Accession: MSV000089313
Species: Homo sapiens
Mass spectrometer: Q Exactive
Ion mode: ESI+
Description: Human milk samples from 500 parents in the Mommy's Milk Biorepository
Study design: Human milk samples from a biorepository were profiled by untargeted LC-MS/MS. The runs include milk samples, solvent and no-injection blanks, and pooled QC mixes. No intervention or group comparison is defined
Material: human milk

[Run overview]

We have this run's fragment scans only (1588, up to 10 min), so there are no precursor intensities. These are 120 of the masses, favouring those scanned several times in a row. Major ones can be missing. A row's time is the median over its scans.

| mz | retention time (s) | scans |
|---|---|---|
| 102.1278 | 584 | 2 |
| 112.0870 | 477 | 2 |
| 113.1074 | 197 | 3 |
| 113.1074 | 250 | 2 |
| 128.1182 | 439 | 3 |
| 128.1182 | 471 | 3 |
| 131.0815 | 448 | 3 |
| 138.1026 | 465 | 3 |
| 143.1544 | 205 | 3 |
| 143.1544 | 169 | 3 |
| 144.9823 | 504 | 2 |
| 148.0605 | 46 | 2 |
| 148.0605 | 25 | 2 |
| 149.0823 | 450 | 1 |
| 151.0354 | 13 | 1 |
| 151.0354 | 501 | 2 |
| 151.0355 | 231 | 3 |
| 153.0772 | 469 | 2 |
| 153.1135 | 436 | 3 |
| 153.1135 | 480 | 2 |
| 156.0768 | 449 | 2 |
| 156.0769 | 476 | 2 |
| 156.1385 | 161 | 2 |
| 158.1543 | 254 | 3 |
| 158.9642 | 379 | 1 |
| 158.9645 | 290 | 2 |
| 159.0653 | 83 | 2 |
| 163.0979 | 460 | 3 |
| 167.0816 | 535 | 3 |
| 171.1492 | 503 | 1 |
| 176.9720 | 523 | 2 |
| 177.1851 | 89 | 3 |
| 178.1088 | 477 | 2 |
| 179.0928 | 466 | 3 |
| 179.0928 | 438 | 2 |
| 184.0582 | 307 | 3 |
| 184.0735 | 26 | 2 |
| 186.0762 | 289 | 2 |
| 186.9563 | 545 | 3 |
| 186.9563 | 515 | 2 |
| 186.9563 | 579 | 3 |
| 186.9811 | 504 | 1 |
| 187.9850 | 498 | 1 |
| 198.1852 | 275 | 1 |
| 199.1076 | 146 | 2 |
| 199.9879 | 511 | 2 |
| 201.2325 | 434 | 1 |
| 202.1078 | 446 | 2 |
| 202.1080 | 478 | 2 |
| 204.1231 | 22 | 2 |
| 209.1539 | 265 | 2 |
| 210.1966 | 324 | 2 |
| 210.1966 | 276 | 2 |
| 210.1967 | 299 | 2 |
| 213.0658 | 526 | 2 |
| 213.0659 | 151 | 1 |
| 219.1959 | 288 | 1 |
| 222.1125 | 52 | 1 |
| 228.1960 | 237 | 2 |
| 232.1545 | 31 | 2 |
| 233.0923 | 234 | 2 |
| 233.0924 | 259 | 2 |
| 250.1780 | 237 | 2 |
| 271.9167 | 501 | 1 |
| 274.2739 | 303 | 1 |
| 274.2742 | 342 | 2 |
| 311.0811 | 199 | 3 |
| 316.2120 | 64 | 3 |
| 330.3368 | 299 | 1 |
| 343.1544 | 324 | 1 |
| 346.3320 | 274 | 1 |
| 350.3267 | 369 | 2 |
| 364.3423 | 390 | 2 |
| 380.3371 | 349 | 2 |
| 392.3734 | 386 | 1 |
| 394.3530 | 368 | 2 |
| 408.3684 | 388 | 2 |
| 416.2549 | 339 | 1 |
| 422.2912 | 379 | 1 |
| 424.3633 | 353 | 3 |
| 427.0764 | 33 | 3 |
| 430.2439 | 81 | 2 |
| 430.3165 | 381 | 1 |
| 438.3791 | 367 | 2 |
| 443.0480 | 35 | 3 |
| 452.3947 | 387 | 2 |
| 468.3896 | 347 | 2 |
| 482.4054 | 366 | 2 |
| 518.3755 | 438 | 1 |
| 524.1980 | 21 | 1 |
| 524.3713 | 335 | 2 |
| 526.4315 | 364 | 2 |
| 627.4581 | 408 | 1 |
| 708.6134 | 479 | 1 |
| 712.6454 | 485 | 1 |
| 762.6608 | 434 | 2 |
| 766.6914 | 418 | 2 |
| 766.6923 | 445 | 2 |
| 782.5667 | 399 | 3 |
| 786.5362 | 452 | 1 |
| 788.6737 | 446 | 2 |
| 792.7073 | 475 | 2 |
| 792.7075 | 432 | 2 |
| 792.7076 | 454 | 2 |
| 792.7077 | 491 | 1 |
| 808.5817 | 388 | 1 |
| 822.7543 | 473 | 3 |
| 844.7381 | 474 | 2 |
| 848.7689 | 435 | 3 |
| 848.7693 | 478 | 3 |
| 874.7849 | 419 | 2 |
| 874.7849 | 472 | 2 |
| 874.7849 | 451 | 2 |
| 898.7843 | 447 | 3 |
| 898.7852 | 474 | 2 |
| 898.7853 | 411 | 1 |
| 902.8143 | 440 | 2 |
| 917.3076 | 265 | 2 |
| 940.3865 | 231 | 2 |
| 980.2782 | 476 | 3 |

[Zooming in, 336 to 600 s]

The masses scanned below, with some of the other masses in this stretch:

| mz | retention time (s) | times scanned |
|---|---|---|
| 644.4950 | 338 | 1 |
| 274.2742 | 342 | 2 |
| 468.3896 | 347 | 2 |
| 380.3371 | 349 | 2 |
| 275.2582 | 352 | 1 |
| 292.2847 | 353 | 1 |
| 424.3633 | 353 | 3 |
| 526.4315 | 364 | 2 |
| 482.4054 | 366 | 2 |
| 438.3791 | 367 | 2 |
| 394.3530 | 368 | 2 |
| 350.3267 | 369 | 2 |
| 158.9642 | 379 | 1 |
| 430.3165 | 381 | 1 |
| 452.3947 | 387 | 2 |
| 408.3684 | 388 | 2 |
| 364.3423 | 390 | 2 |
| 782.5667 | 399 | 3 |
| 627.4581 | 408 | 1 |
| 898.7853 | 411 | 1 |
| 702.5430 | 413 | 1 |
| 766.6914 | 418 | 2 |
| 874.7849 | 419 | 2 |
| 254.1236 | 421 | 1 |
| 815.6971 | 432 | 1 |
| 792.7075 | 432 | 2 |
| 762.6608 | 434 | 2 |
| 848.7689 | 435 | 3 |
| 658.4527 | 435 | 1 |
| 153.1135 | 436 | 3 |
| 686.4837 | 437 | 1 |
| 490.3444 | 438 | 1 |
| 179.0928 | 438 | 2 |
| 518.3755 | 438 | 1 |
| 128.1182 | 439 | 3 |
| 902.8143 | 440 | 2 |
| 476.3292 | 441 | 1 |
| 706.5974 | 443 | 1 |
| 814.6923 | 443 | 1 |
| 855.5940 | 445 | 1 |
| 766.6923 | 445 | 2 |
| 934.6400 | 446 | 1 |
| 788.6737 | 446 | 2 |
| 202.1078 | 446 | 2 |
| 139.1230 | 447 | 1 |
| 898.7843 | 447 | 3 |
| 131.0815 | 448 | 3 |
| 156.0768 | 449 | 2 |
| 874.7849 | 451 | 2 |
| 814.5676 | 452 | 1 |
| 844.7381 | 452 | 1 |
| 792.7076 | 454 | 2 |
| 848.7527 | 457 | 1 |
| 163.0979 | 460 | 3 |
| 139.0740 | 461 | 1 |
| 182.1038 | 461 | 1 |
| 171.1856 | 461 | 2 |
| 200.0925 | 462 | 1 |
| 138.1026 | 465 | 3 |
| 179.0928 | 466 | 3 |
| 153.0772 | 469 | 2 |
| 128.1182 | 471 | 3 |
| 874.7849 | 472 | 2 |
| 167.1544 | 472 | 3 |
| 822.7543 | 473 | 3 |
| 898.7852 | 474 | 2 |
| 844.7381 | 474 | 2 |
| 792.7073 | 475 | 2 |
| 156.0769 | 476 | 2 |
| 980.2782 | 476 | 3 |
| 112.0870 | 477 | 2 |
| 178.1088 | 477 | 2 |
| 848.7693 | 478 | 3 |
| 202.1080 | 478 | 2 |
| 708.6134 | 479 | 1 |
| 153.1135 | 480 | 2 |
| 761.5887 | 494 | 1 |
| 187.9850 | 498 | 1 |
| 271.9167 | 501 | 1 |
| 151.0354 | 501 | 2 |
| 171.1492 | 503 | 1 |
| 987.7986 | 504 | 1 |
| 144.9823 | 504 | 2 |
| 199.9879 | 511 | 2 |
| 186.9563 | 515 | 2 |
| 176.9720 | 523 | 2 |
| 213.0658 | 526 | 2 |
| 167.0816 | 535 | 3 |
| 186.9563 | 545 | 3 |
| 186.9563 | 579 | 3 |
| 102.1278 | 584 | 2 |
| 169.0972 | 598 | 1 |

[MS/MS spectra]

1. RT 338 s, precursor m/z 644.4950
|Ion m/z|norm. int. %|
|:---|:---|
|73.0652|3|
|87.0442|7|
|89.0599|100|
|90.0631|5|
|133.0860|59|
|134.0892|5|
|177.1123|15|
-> C32H70NO11+; most likely C32H66O11 as [M+NH4]+. No structure assigned. Confidence 0.88. Likely class: Organooxygen compounds.
Peak formulas, by exact mass:
- 177.1123 C8H17O4+
- 133.0860 C6H13O3+
- 89.0599 C4H9O2+
- 87.0442 C4H7O2+
Possible structures for C32H66O11 [M+NH4]+ (probability):
- CCCCCCCCCCCCOCCOCCOCCOCCOCCOCCOCCOCCOCCOCCO 0.37
- CC(C)CC(C)CC(CC(C)C)OCCOCCOCCOCCOCCOCCOCCOCCOCCOCCO 0.06
- CCCCCCCCCCC(C)OCCOCCOCCOCCOCCOCCOCCOCCOCCOCCO (in silico) 0.04
- something else 0.53

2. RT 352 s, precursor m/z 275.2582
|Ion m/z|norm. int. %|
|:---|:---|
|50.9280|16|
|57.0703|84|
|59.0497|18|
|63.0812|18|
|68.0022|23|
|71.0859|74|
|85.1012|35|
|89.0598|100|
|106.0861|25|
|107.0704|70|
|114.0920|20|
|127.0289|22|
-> [M+H]+ of C16H34O3; a weak lead is 2-(2-dodecoxyethoxy)ethanol, CCCCCCCCCCCCOCCOCCO or something close to it. Confidence 0.66. Likely class: Organooxygen compounds.
Peak formulas, by exact mass:
- 107.0704 C4H11O3+ (loss of C12H24)
- 85.1012 C6H13+ (loss of C10H22O3)
- 71.0859 C5H11+
- 59.0497 C3H7O+
- 57.0703 C4H9+

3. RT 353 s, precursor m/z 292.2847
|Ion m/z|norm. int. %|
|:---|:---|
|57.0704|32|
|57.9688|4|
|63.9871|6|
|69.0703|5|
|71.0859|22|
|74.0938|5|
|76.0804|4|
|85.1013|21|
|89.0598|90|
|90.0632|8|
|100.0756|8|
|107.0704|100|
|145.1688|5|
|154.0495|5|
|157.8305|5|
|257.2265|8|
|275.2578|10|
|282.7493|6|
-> Appears at about the same time as scan 2, and the two masses fit one molecule, C16H34O3, as [M+H]+ there and [M+NH4]+ here. So this ion is probably C16H38NO3+.
Peak formulas, by exact mass:
- 275.2578 C16H35O3+ (loss of NH3)
- 107.0704 C4H11O3+ (loss of C12H27N)
- 85.1013 C6H13+
- 71.0859 C5H11+
- 69.0703 C5H9+
- 57.0704 C4H9+

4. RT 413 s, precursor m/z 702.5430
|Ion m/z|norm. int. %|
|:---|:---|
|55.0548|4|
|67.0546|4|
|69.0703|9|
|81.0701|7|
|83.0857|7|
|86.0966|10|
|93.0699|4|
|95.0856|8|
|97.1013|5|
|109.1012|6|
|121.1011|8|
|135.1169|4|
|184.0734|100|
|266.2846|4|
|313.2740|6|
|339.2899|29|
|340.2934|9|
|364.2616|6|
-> Ion formula C39H77NO7P+; adduct and structure open. Confidence 0.97. Likely class: Glycerophospholipids.
Peak formulas, by exact mass:
- 364.2616 C18H39NO4P+
- 339.2899 C21H39O3+
- 313.2740 C19H37O3+
- 184.0734 C5H15NO4P+
- 135.1169 C10H15+
- 121.1011 C9H13+
- 109.1012 C8H13+
- 97.1013 C7H13+
- 95.0856 C7H11+
- 93.0699 C7H9+
- 86.0966 C5H12N+
- 83.0857 C6H11+
- 81.0701 C6H9+
- 69.0703 C5H9+
- 67.0546 C5H7+

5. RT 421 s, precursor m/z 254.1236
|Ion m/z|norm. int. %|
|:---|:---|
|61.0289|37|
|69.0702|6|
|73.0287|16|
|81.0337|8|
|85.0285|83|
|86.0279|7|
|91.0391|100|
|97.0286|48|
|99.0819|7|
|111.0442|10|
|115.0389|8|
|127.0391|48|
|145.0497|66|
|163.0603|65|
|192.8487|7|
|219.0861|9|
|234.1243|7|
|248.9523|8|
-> C9H20NO7+; most likely C9H16O7 as [M+NH4]+. No structure assigned. Confidence 0.86.
Peak formulas, by exact mass:
- 219.0861 C9H15O6+ (loss of H2O + NH3)
- 163.0603 C6H11O5+ (loss of C3H9NO2)
- 145.0497 C6H9O4+
- 127.0391 C6H7O3+
- 115.0389 C5H7O3+
- 111.0442 C6H7O2+
- 97.0286 C5H5O2+
- 91.0391 C3H7O3+ (loss of C6H13NO4)
- 85.0285 C4H5O2+
- 81.0337 C5H5O+
- 73.0287 C3H5O2+ (loss of C6H15NO5)
- 69.0702 C5H9+ (loss of C4H11NO7)
- 61.0289 C2H5O2+ (loss of C7H15NO5)
Possible structures for C9H16O7 [M+NH4]+ (probability):
- 2-(hydroxymethyl)-6-(oxiran-2-ylmethoxy)oxane-3,4,5-triol, OCC1OC(OCC2CO2)C(O)C(O)C1O 0.20
- OCC1OC(OC2CC2O)C(O)C(O)C1O 0.06
- CC(=O)COC1OC(CO)C(O)C(O)C1O 0.04
- something else 0.70

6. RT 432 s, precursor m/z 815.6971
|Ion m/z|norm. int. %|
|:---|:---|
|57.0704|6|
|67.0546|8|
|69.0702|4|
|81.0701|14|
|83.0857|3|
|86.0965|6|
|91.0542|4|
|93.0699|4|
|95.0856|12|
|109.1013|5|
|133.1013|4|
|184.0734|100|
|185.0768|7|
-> Fragments with one fitting formula: 95.0856 C7H11+, 86.0965 C5H12N+, 81.0701 C6H9+, 67.0546 C5H7+, 57.0704 C4H9+.

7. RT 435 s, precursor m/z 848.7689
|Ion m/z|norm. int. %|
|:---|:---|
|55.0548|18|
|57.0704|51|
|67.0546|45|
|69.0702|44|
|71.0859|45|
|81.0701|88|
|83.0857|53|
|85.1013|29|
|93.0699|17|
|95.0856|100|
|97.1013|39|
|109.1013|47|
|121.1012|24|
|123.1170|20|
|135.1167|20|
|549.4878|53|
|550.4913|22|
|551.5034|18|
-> Best ion formula, uncertain: C53H102NO6+.
Peak formulas, by exact mass:
- 551.5034 C35H67O4+
- 549.4878 C35H65O4+
- 135.1167 C10H15+
- 123.1170 C9H15+
- 121.1012 C9H13+
- 109.1013 C8H13+
- 97.1013 C7H13+
- 95.0856 C7H11+
- 93.0699 C7H9+
- 85.1013 C6H13+
- 83.0857 C6H11+
- 81.0701 C6H9+
- 71.0859 C5H11+
- 69.0702 C5H9+
- 67.0546 C5H7+
- 57.0704 C4H9+
- 55.0548 C4H7+

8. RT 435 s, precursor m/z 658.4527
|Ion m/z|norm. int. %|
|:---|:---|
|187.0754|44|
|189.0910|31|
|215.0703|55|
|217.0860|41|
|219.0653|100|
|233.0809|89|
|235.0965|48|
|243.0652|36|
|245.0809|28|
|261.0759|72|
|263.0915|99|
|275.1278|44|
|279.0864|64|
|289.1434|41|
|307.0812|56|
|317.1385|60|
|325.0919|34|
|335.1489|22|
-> Not annotated.

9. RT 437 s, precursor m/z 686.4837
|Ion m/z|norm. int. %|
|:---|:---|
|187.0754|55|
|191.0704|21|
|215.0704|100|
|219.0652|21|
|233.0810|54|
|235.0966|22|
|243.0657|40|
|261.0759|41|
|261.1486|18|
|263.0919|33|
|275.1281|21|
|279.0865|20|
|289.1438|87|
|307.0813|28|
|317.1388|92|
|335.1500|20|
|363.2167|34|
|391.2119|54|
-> Best ion formula, uncertain: C37H68NO10+. This scan alone may not settle the call. Confidence 0.71.
Peak formulas, by exact mass:
- 363.2167 C21H31O5+
- 335.1500 C18H23O6+
- 317.1388 C18H21O5+
- 307.0813 C15H15O7+
- 289.1438 C17H21O4+
- 279.0865 C14H15O6+
- 275.1281 C16H19O4+
- 263.0919 C14H15O5+
- 261.1486 C16H21O3+
- 261.0759 C14H13O5+
- 243.0657 C14H11O4+
- 235.0966 C13H15O4+
- 233.0810 C13H13O4+
- 219.0652 C12H11O4+
- 215.0704 C13H11O3+
- 191.0704 C11H11O3+
- 187.0754 C12H11O2+

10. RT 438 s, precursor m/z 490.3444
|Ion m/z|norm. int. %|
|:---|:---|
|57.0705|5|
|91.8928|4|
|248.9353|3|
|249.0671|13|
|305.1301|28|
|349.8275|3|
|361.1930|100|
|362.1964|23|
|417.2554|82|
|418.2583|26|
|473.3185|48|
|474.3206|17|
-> Best ion formula, uncertain: C29H49NO3P+. Confidence 0.77. Likely class: Benzene and substituted derivatives. This scan alone may not settle the call.
Peak formulas, by exact mass:
- 473.3185 C29H46O3P+ (loss of NH3)
- 417.2554 C25H38O3P+ (loss of C4H11N)
- 361.1930 C21H30O3P+ (loss of C8H19N)
- 305.1301 C17H22O3P+ (loss of C12H27N)
- 249.0671 C13H14O3P+
- 57.0705 C4H9+
Possible structures for C29H45O3P [M+NH4]+ (probability):
- bis(2,4-ditert-butylphenyl) methyl phosphite, COP(Oc1ccc(C(C)(C)C)cc1C(C)(C)C)Oc1ccc(C(C)(C)C)cc1C(C)(C)C 0.29
- CC(C)(C)c1ccc(OP(C)(=O)Oc2ccc(C(C)(C)C)cc2C(C)(C)C)c(C(C)(C)C)c1 0.08
- something else 0.63

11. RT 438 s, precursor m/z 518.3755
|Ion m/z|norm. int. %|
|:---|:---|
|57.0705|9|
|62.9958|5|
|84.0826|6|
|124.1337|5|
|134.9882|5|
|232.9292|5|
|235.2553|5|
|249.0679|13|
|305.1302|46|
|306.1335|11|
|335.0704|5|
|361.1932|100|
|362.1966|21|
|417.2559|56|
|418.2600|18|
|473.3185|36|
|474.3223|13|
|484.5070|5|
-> Tentative formulas, best first: C31H53NO3P+ 0.13. Mass differences fit C2H7N to 473.3185.

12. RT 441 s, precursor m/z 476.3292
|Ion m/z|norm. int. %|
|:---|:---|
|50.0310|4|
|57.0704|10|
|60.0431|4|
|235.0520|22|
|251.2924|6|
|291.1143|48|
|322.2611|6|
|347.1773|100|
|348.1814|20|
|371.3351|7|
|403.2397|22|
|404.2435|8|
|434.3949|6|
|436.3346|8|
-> Tentatively bis(2,4-ditert-butylphenyl) hydrogen phosphite, CC(C)(C)c1ccc(OP(O)Oc2ccc(C(C)(C)C)cc2C(C)(C)C)c(C(C)(C)C)c1 (C28H43O3P, [M+NH4]+). Confidence 0.57. Likely class: Benzene and substituted derivatives.
Peak formulas, by exact mass:
- 403.2397 C24H36O3P+ (loss of C4H11N)
- 347.1773 C20H28O3P+ (loss of C8H19N)
- 291.1143 C16H20O3P+ (loss of C12H27N)
- 235.0520 C12H12O3P+
- 57.0704 C4H9+
Possible structures for C28H43O3P [M+NH4]+ (probability):
- bis(2,4-ditert-butylphenyl) hydrogen phosphite, CC(C)(C)c1ccc(OP(O)Oc2ccc(C(C)(C)C)cc2C(C)(C)C)c(C(C)(C)C)c1 0.57
- something else 0.43

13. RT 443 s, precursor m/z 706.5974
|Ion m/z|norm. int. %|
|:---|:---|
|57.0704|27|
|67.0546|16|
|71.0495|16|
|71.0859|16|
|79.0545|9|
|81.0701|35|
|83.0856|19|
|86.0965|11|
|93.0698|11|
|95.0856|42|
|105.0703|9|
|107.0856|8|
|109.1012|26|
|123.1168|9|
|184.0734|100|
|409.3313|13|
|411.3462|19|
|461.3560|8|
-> Fragments with one fitting formula: 123.1168 C9H15+, 109.1012 C8H13+, 107.0856 C8H11+, 105.0703 C8H9+, 95.0856 C7H11+, 93.0698 C7H9+, 86.0965 C5H12N+, 83.0856 C6H11+, 81.0701 C6H9+, 79.0545 C6H7+, 71.0859 C5H11+, 71.0495 C4H7O+, 67.0546 C5H7+, 57.0704 C4H9+.

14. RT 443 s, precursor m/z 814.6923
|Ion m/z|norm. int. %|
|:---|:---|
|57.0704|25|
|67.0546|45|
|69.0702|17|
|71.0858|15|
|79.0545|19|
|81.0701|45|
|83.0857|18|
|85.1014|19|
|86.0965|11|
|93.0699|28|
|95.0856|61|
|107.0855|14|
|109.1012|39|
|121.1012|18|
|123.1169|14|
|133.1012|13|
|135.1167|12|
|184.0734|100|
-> Fragments with one fitting formula: 135.1167 C10H15+, 133.1012 C10H13+, 123.1169 C9H15+, 121.1012 C9H13+, 109.1012 C8H13+, 107.0855 C8H11+, 95.0856 C7H11+, 93.0699 C7H9+, 86.0965 C5H12N+, 85.1014 C6H13+, 83.0857 C6H11+, 81.0701 C6H9+, 79.0545 C6H7+, 71.0858 C5H11+, 69.0702 C5H9+, 67.0546 C5H7+, 57.0704 C4H9+.

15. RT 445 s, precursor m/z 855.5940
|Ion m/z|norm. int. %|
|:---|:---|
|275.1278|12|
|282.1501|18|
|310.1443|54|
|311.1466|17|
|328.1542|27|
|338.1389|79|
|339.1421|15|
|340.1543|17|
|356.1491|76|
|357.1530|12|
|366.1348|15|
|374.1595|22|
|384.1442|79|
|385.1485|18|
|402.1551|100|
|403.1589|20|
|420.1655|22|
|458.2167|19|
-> Unassigned.

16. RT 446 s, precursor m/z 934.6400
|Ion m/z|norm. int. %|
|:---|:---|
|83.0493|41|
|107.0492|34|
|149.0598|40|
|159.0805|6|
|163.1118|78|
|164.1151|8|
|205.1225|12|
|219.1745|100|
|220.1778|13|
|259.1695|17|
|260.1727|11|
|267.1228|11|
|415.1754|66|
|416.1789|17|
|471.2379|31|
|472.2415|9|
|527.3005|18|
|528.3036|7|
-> Tentatively CC(C)(C)c1cc(CCC(=O)OCC(CO)(COC(=O)CCc2cc(C(C)(C)C)c(O)c(C(C)(C)C)c2)COC(=O)CCc2cc(C(C)(C)C)c(O)c(C(C)(C)C)c2)cc(C(C)(C)C)c1O (C56H84O10, [M+NH4]+). Confidence 0.68. Likely class: Benzene and substituted derivatives.
Peak formulas, by exact mass:
- 527.3005 C31H43O7+
- 471.2379 C27H35O7+
- 415.1754 C23H27O7+
- 267.1228 C14H19O5+
- 259.1695 C17H23O2+
- 219.1745 C15H23O+
- 205.1225 C13H17O2+
- 163.1118 C11H15O+
- 159.0805 C11H11O+
- 149.0598 C9H9O2+
- 107.0492 C7H7O+
- 83.0493 C5H7O+
Possible structures for C56H84O10 [M+NH4]+ (probability):
- CC(C)(C)c1cc(CCC(=O)OCC(CO)(COC(=O)CCc2cc(C(C)(C)C)c(O)c(C(C)(C)C)c2)COC(=O)CCc2cc(C(C)(C)C)c(O)c(C(C)(C)C)c2)cc(C(C)(C)C)c1O 0.68
- something else 0.32

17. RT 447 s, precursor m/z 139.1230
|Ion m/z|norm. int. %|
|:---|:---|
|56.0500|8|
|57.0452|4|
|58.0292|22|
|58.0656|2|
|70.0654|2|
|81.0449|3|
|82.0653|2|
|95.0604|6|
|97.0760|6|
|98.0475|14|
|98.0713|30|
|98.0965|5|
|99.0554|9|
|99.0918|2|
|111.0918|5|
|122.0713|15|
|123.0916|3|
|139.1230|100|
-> Best ion formula, uncertain: C8H15N2+. The call may need more than this one scan.

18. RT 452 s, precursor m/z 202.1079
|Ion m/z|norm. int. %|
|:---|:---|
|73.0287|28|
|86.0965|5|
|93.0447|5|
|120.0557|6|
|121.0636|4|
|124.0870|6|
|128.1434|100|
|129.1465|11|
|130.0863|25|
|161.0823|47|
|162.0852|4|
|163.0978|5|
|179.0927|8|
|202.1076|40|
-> Ion formula C9H16NO4+; adduct and structure open. This scan alone may not settle the call.

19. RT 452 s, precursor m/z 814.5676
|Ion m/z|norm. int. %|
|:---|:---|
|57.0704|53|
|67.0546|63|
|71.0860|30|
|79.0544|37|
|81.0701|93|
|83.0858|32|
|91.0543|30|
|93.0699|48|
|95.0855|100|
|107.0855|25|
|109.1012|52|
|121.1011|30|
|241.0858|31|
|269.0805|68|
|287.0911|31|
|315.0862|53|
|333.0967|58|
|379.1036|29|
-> Fragments with one fitting formula: 121.1011 C9H13+, 109.1012 C8H13+, 107.0855 C8H11+, 95.0855 C7H11+, 93.0699 C7H9+, 91.0543 C7H7+, 83.0858 C6H11+, 81.0701 C6H9+, 79.0544 C6H7+, 71.0860 C5H11+, 67.0546 C5H7+, 57.0704 C4H9+. Commonly read as 91.0543 (benzyl or tropylium), though other structures fit.

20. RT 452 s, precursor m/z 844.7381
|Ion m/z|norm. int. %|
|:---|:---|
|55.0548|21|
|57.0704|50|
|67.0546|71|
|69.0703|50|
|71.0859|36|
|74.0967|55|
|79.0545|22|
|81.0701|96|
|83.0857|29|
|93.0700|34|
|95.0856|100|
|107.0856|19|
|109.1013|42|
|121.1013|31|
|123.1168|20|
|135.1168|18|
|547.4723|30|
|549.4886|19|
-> Best ion formula, uncertain: C53H98NO6+. Confidence 0.90.
Peak formulas, by exact mass:
- 549.4886 C35H65O4+
- 547.4723 C35H63O4+
- 135.1168 C10H15+
- 123.1168 C9H15+
- 121.1013 C9H13+
- 109.1013 C8H13+
- 107.0856 C8H11+
- 95.0856 C7H11+
- 93.0700 C7H9+
- 83.0857 C6H11+
- 81.0701 C6H9+
- 79.0545 C6H7+
- 71.0859 C5H11+
- 69.0703 C5H9+
- 67.0546 C5H7+
- 57.0704 C4H9+
- 55.0548 C4H7+

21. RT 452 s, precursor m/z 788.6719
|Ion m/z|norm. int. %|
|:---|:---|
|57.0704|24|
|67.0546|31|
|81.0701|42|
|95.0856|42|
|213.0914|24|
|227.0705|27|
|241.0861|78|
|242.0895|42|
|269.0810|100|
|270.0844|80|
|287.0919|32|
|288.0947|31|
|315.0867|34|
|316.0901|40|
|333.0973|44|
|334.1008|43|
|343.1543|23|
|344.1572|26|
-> Best ion formula, uncertain: C47H91NNaO6+. This ion alone may not settle the call.

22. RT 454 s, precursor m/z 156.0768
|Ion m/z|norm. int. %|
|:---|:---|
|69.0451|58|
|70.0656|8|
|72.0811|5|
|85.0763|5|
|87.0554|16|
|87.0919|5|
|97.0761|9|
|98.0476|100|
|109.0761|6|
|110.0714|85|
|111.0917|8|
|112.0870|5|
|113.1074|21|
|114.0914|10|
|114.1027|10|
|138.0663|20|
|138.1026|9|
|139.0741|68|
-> Likely histidine, NC(Cc1c[nH]cn1)C(=O)O (C6H9N3O2, [M+H]+). Confidence 0.76.
Peak formulas, by exact mass:
- 139.0741 C6H9N3O+•
- 138.0663 C6H8N3O+ (loss of H2O)
- 112.0870 C5H10N3+ (loss of CO2)
- 110.0714 C5H8N3+ histidine immonium
- 97.0761 C5H9N2+ (loss of CHNO2)
- 87.0554 C3H7N2O+ (loss of C3H3NO)
- 85.0763 C4H9N2+ (loss of C2HNO2)
- 72.0811 C4H10N+ (loss of C2N2O2)
- 70.0656 C4H8N+ (loss of C2H2N2O2)
- 69.0451 C3H5N2+ (loss of C3H5NO2)
Possible structures for C6H9N3O2 [M+H]+ (probability):
- histidine, NC(Cc1c[nH]cn1)C(=O)O 0.76
- something else 0.24

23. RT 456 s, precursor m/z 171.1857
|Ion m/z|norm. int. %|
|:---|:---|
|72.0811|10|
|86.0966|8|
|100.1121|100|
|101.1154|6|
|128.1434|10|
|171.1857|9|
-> C10H23N2+; most likely C10H22N2 as [M+H]+. No structure assigned. Confidence 0.78.
Peak formulas, by exact mass:
- 171.1857 C10H23N2+ (precursor)
- 128.1434 C8H18N+ (loss of C2H5N)
- 100.1121 C6H14N+ (loss of C4H9N)
- 86.0966 C5H12N+ (loss of C5H11N)
- 72.0811 C4H10N+ (loss of C6H13N)

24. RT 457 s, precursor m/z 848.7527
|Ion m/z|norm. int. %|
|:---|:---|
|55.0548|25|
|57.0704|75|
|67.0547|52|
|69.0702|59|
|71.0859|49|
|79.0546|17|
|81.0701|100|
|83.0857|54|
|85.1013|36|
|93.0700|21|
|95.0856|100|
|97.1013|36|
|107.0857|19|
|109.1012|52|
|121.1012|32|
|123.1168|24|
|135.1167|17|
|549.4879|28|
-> Fragments with one fitting formula: 135.1167 C10H15+, 123.1168 C9H15+, 121.1012 C9H13+, 109.1012 C8H13+, 107.0857 C8H11+, 97.1013 C7H13+, 95.0856 C7H11+, 93.0700 C7H9+, 85.1013 C6H13+, 83.0857 C6H11+, 81.0701 C6H9+, 79.0546 C6H7+, 71.0859 C5H11+, 69.0702 C5H9+, 67.0547 C5H7+, 57.0704 C4H9+, 55.0548 C4H7+.

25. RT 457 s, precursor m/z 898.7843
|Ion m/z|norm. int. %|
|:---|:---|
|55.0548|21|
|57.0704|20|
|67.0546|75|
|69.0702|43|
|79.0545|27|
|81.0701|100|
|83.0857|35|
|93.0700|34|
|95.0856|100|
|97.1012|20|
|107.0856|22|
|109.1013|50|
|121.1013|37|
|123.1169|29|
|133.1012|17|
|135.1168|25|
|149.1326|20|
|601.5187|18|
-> Best ion formula, uncertain: C57H104NO6+.
Peak formulas, by exact mass:
- 601.5187 C39H69O4+
- 149.1326 C11H17+
- 135.1168 C10H15+
- 133.1012 C10H13+
- 123.1169 C9H15+
- 121.1013 C9H13+
- 109.1013 C8H13+
- 107.0856 C8H11+
- 97.1012 C7H13+
- 95.0856 C7H11+
- 93.0700 C7H9+
- 83.0857 C6H11+
- 81.0701 C6H9+
- 79.0545 C6H7+
- 69.0702 C5H9+
- 67.0546 C5H7+
- 57.0704 C4H9+
- 55.0548 C4H7+

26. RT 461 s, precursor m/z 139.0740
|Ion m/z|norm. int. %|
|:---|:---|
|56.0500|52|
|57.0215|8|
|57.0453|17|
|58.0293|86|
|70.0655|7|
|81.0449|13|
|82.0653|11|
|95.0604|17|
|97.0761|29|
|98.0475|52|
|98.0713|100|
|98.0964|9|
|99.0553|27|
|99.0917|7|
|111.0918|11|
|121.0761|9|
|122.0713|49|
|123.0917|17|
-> Fragments with one fitting formula: 122.0713 C6H8N3+, 99.0553 C4H7N2O+, 98.0713 C4H8N3+, 97.0761 C5H9N2+, 95.0604 C5H7N2+, 82.0653 C5H8N+, 81.0449 C4H5N2+, 70.0655 C4H8N+.

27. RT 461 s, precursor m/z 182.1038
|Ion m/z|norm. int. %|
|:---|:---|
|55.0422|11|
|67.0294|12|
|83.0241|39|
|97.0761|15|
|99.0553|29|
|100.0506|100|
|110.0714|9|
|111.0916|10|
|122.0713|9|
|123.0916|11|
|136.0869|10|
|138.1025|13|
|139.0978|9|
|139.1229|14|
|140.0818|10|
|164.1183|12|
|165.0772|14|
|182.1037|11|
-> C7H12N5O+; most likely C7H11N5O as [M+H]+. No structure assigned. Confidence 0.75.
Peak formulas, by exact mass:
- 182.1037 C7H12N5O+ (precursor)
- 165.0772 C7H9N4O+ (loss of NH3)
- 140.0818 C6H10N3O+ (loss of CH2N2)
- 139.0978 C6H11N4+ (loss of HNCO)
- 122.0713 C6H8N3+ (loss of CH4N2O)
- 111.0916 C6H11N2+ (loss of CHN3O)
- 110.0714 C5H8N3+ (loss of C2H4N2O)
- 100.0506 C3H6N3O+ (loss of C4H6N2)
- 99.0553 C4H7N2O+ (loss of C3H5N3)
- 97.0761 C5H9N2+ (loss of C2H3N3O)
- 83.0241 C3H3N2O+ (loss of C4H9N3)
- 67.0294 C3H3N2+ (loss of C4H9N3O)

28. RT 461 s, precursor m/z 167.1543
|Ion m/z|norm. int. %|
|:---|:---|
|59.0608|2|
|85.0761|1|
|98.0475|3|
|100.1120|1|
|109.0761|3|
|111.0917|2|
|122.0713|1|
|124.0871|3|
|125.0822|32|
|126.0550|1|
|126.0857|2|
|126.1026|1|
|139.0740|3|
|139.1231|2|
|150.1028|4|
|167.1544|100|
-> Best ion formula, uncertain: C10H19N2+. This ion alone may not settle the call.

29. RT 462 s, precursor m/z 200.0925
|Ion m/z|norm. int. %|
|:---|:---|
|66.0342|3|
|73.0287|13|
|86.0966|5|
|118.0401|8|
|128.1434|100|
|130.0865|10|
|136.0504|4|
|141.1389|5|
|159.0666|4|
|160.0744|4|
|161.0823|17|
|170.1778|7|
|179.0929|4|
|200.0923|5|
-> Fragments with one fitting formula: 161.0823 C8H9N4+, 130.0865 C6H12NO2+, 118.0401 C6H4N3+, 73.0287 C3H5O2+.

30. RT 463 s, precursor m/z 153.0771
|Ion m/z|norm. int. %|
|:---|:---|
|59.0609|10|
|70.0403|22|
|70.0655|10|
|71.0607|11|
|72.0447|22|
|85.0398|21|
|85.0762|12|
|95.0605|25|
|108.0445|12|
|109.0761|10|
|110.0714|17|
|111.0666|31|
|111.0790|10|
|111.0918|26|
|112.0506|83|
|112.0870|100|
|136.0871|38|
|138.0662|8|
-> Best ion formula, uncertain: C6H9N4O+. Confidence 0.85.
Peak formulas, by exact mass:
- 112.0506 C4H6N3O+ (loss of C2H3N)
- 111.0666 C4H7N4+ (loss of C2H2O)
- 110.0714 C5H8N3+ (loss of HNCO)
- 95.0605 C5H7N2+ (loss of CH2N2O)
- 85.0762 C4H9N2+ (loss of C2N2O)
- 85.0398 C3H5N2O+ (loss of C3H4N2)
- 72.0447 C3H6NO+ (loss of C3H3N3)
- 71.0607 C3H7N2+ (loss of C3H2N2O)
- 70.0655 C4H8N+ (loss of C2HN3O)
- 59.0609 C2H7N2+ (loss of C4H2N2O)

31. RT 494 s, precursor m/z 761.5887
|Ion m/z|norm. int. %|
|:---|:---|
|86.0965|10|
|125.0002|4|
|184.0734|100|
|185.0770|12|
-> Best ion formula, uncertain: C42H83NO8P+. Confidence 0.88. Likely class: Glycerophospholipids. The selected precursor is its M+1 isotope peak.

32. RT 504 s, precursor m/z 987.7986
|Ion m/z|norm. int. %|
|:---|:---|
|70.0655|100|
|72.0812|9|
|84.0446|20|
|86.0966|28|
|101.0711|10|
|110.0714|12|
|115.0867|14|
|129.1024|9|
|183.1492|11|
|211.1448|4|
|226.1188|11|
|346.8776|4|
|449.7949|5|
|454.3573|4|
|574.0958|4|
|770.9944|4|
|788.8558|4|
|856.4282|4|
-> Fragments with one fitting formula: 129.1024 C6H13N2O+, 115.0867 C5H11N2O+, 110.0714 C5H8N3+, 101.0711 C4H9N2O+, 86.0966 C5H12N+, 84.0446 C4H6NO+, 72.0812 C4H10N+, 70.0655 C4H8N+. Commonly read as 86.0966 (leucine or isoleucine immonium), 84.0446 (glutamate or glutamine fragment), 70.0655 (proline immonium), though other structures fit.

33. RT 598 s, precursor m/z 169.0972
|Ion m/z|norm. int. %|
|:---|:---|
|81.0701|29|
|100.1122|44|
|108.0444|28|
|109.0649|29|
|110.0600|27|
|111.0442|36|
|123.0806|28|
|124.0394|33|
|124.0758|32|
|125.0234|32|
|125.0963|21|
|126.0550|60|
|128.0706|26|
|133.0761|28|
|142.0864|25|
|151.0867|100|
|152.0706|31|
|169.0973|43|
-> C8H13N2O2+; most likely C8H12N2O2 as [M+H]+. No structure assigned. Confidence 0.73.
Peak formulas, by exact mass:
- 169.0973 C8H13N2O2+ (precursor)
- 152.0706 C8H10NO2+ (loss of NH3)
- 151.0867 C8H11N2O+ (loss of H2O)
- 142.0864 C7H12NO2+ (loss of HCN)
- 133.0761 C8H9N2+ (loss of 2 H2O)
- 128.0706 C6H10NO2+ (loss of C2H3N)
- 126.0550 C6H8NO2+ (loss of C2H5N)
- 124.0758 C7H10NO+ (loss of CH3NO)
- 124.0394 C6H6NO2+ (loss of C2H7N)
- 111.0442 C6H7O2+ (loss of C2H6N2)
- 110.0600 C6H8NO+ (loss of C2H5NO)
- 109.0649 C7H9O+ (loss of CH4N2O)
- 108.0444 C6H6NO+ (loss of C2H7NO)
- 81.0701 C6H9+ (loss of C2H4N2O2)

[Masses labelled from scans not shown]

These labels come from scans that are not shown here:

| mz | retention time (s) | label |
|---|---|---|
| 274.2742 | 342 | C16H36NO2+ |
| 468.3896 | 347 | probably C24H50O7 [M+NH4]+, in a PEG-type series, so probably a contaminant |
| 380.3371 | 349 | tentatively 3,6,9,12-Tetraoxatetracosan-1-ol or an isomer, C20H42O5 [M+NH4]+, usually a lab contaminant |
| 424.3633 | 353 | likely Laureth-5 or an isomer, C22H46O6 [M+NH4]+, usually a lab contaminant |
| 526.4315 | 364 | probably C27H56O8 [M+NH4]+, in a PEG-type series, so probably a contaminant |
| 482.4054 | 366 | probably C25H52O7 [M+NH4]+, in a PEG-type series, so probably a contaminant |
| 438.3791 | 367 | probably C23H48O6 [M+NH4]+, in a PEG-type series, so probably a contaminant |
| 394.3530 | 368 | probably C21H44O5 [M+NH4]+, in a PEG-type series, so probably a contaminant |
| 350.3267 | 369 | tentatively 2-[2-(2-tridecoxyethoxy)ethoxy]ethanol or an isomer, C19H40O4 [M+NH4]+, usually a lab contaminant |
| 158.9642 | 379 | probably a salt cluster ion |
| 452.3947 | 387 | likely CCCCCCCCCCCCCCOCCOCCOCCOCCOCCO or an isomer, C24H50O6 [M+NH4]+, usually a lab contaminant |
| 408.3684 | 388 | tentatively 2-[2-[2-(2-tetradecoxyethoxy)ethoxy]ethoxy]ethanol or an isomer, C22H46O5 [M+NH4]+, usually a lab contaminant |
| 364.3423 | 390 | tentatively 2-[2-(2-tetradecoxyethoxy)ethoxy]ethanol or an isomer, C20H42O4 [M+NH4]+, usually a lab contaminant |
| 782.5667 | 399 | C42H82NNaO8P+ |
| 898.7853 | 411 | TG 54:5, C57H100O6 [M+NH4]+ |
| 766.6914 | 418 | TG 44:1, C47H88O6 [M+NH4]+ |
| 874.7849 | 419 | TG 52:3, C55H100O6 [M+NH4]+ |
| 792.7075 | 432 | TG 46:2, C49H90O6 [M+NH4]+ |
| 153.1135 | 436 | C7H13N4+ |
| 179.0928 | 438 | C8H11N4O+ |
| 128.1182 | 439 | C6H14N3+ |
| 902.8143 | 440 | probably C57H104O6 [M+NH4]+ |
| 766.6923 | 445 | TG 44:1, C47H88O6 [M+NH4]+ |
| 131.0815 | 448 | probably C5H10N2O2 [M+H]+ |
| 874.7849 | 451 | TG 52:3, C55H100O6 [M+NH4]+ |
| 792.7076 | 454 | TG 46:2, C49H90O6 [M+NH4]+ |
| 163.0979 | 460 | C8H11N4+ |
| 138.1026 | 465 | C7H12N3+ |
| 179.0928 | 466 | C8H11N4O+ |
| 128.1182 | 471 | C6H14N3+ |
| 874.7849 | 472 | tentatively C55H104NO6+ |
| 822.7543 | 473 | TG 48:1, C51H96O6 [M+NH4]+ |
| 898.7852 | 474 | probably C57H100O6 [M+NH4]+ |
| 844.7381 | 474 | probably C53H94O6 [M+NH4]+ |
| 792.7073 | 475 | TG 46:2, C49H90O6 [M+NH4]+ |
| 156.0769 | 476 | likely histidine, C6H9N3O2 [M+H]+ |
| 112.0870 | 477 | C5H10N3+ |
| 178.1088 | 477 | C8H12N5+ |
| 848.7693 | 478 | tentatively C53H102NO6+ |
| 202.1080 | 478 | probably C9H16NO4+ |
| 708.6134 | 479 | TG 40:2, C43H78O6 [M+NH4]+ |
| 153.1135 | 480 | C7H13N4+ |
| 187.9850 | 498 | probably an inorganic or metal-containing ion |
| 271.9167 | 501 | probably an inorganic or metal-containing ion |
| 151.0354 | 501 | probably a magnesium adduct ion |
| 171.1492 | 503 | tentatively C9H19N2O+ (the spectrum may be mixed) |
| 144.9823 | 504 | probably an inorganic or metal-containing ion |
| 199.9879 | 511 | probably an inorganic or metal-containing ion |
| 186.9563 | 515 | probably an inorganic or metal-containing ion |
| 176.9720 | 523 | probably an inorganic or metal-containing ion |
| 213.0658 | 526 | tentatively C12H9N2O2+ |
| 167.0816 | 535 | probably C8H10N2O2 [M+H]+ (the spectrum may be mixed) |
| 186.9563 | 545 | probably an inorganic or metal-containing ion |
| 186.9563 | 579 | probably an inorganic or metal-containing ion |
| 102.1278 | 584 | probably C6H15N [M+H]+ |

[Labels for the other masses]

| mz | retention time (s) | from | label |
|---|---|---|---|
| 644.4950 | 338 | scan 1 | probably C32H66O11 [M+NH4]+, in a PEG-type series, so probably a contaminant |
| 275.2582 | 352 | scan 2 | tentatively 2-(2-dodecoxyethoxy)ethanol or an isomer, C16H34O3 [M+H]+, usually a lab contaminant |
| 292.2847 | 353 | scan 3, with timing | probably [M+NH4]+ of the molecule that gives 275.2582 (tentatively 2-(2-dodecoxyethoxy)ethanol or an isomer), usually a lab contaminant |
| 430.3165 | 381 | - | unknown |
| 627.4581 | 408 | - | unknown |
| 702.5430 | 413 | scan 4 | C39H77NO7P+ |
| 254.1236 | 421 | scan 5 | probably C9H16O7 [M+NH4]+ |
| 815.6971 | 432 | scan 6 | unknown |
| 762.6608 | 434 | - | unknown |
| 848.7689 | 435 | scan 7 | tentatively C53H102NO6+ |
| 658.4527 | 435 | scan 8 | unknown |
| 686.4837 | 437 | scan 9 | tentatively C37H68NO10+ |
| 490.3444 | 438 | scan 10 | tentatively C29H49NO3P+ |
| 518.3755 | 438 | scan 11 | unknown |
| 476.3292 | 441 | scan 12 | tentatively bis(2,4-ditert-butylphenyl) hydrogen phosphite, C28H43O3P [M+NH4]+, usually a lab contaminant |
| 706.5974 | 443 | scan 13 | unknown |
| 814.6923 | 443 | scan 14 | unknown |
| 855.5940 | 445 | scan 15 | unknown |
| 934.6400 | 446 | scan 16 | tentatively CC(C)(C)c1cc(CCC(=O)OCC(CO)(COC(=O)CCc2cc(C(C)(C)C)c(O)c(C(C)(C)C)c2)COC(=O)CCc2cc(C(C)(C)C)c(O)c(C(C)(C)C)c2)cc(C(C)(C)C)c1O, C56H84O10 [M+NH4]+, usually a lab contaminant |
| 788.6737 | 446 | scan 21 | tentatively C47H91NNaO6+ |
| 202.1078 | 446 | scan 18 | probably C9H16NO4+ |
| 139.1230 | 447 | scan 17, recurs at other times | tentatively C8H15N2+ (perhaps background, or a peak's tail) |
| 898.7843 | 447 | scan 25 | tentatively C57H104NO6+ |
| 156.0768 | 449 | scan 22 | likely histidine, C6H9N3O2 [M+H]+ |
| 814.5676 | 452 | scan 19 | unknown |
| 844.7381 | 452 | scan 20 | tentatively C53H98NO6+ |
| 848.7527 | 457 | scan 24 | unknown |
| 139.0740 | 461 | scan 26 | unknown |
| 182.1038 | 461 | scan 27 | probably C7H11N5O [M+H]+ |
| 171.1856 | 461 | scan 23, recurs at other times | probably C10H22N2 [M+H]+ (perhaps background, or a peak's tail) |
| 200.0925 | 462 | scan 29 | unknown |
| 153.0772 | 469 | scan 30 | tentatively C6H9N4O+ |
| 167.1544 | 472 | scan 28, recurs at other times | tentatively C10H19N2+ (perhaps background, or a peak's tail) |
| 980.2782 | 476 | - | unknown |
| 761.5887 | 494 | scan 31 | perhaps an isotope peak of C42H83NO8P+ |
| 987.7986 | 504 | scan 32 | unknown |
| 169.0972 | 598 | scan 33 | probably C8H12N2O2 [M+H]+ |

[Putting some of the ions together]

- At 352 s, 2 masses probably come from one molecule, tentatively 2-(2-dodecoxyethoxy)ethanol or an isomer (C16H34O3), usually a lab contaminant: 275.2582 [M+H]+ and 292.2847 [M+NH4]+.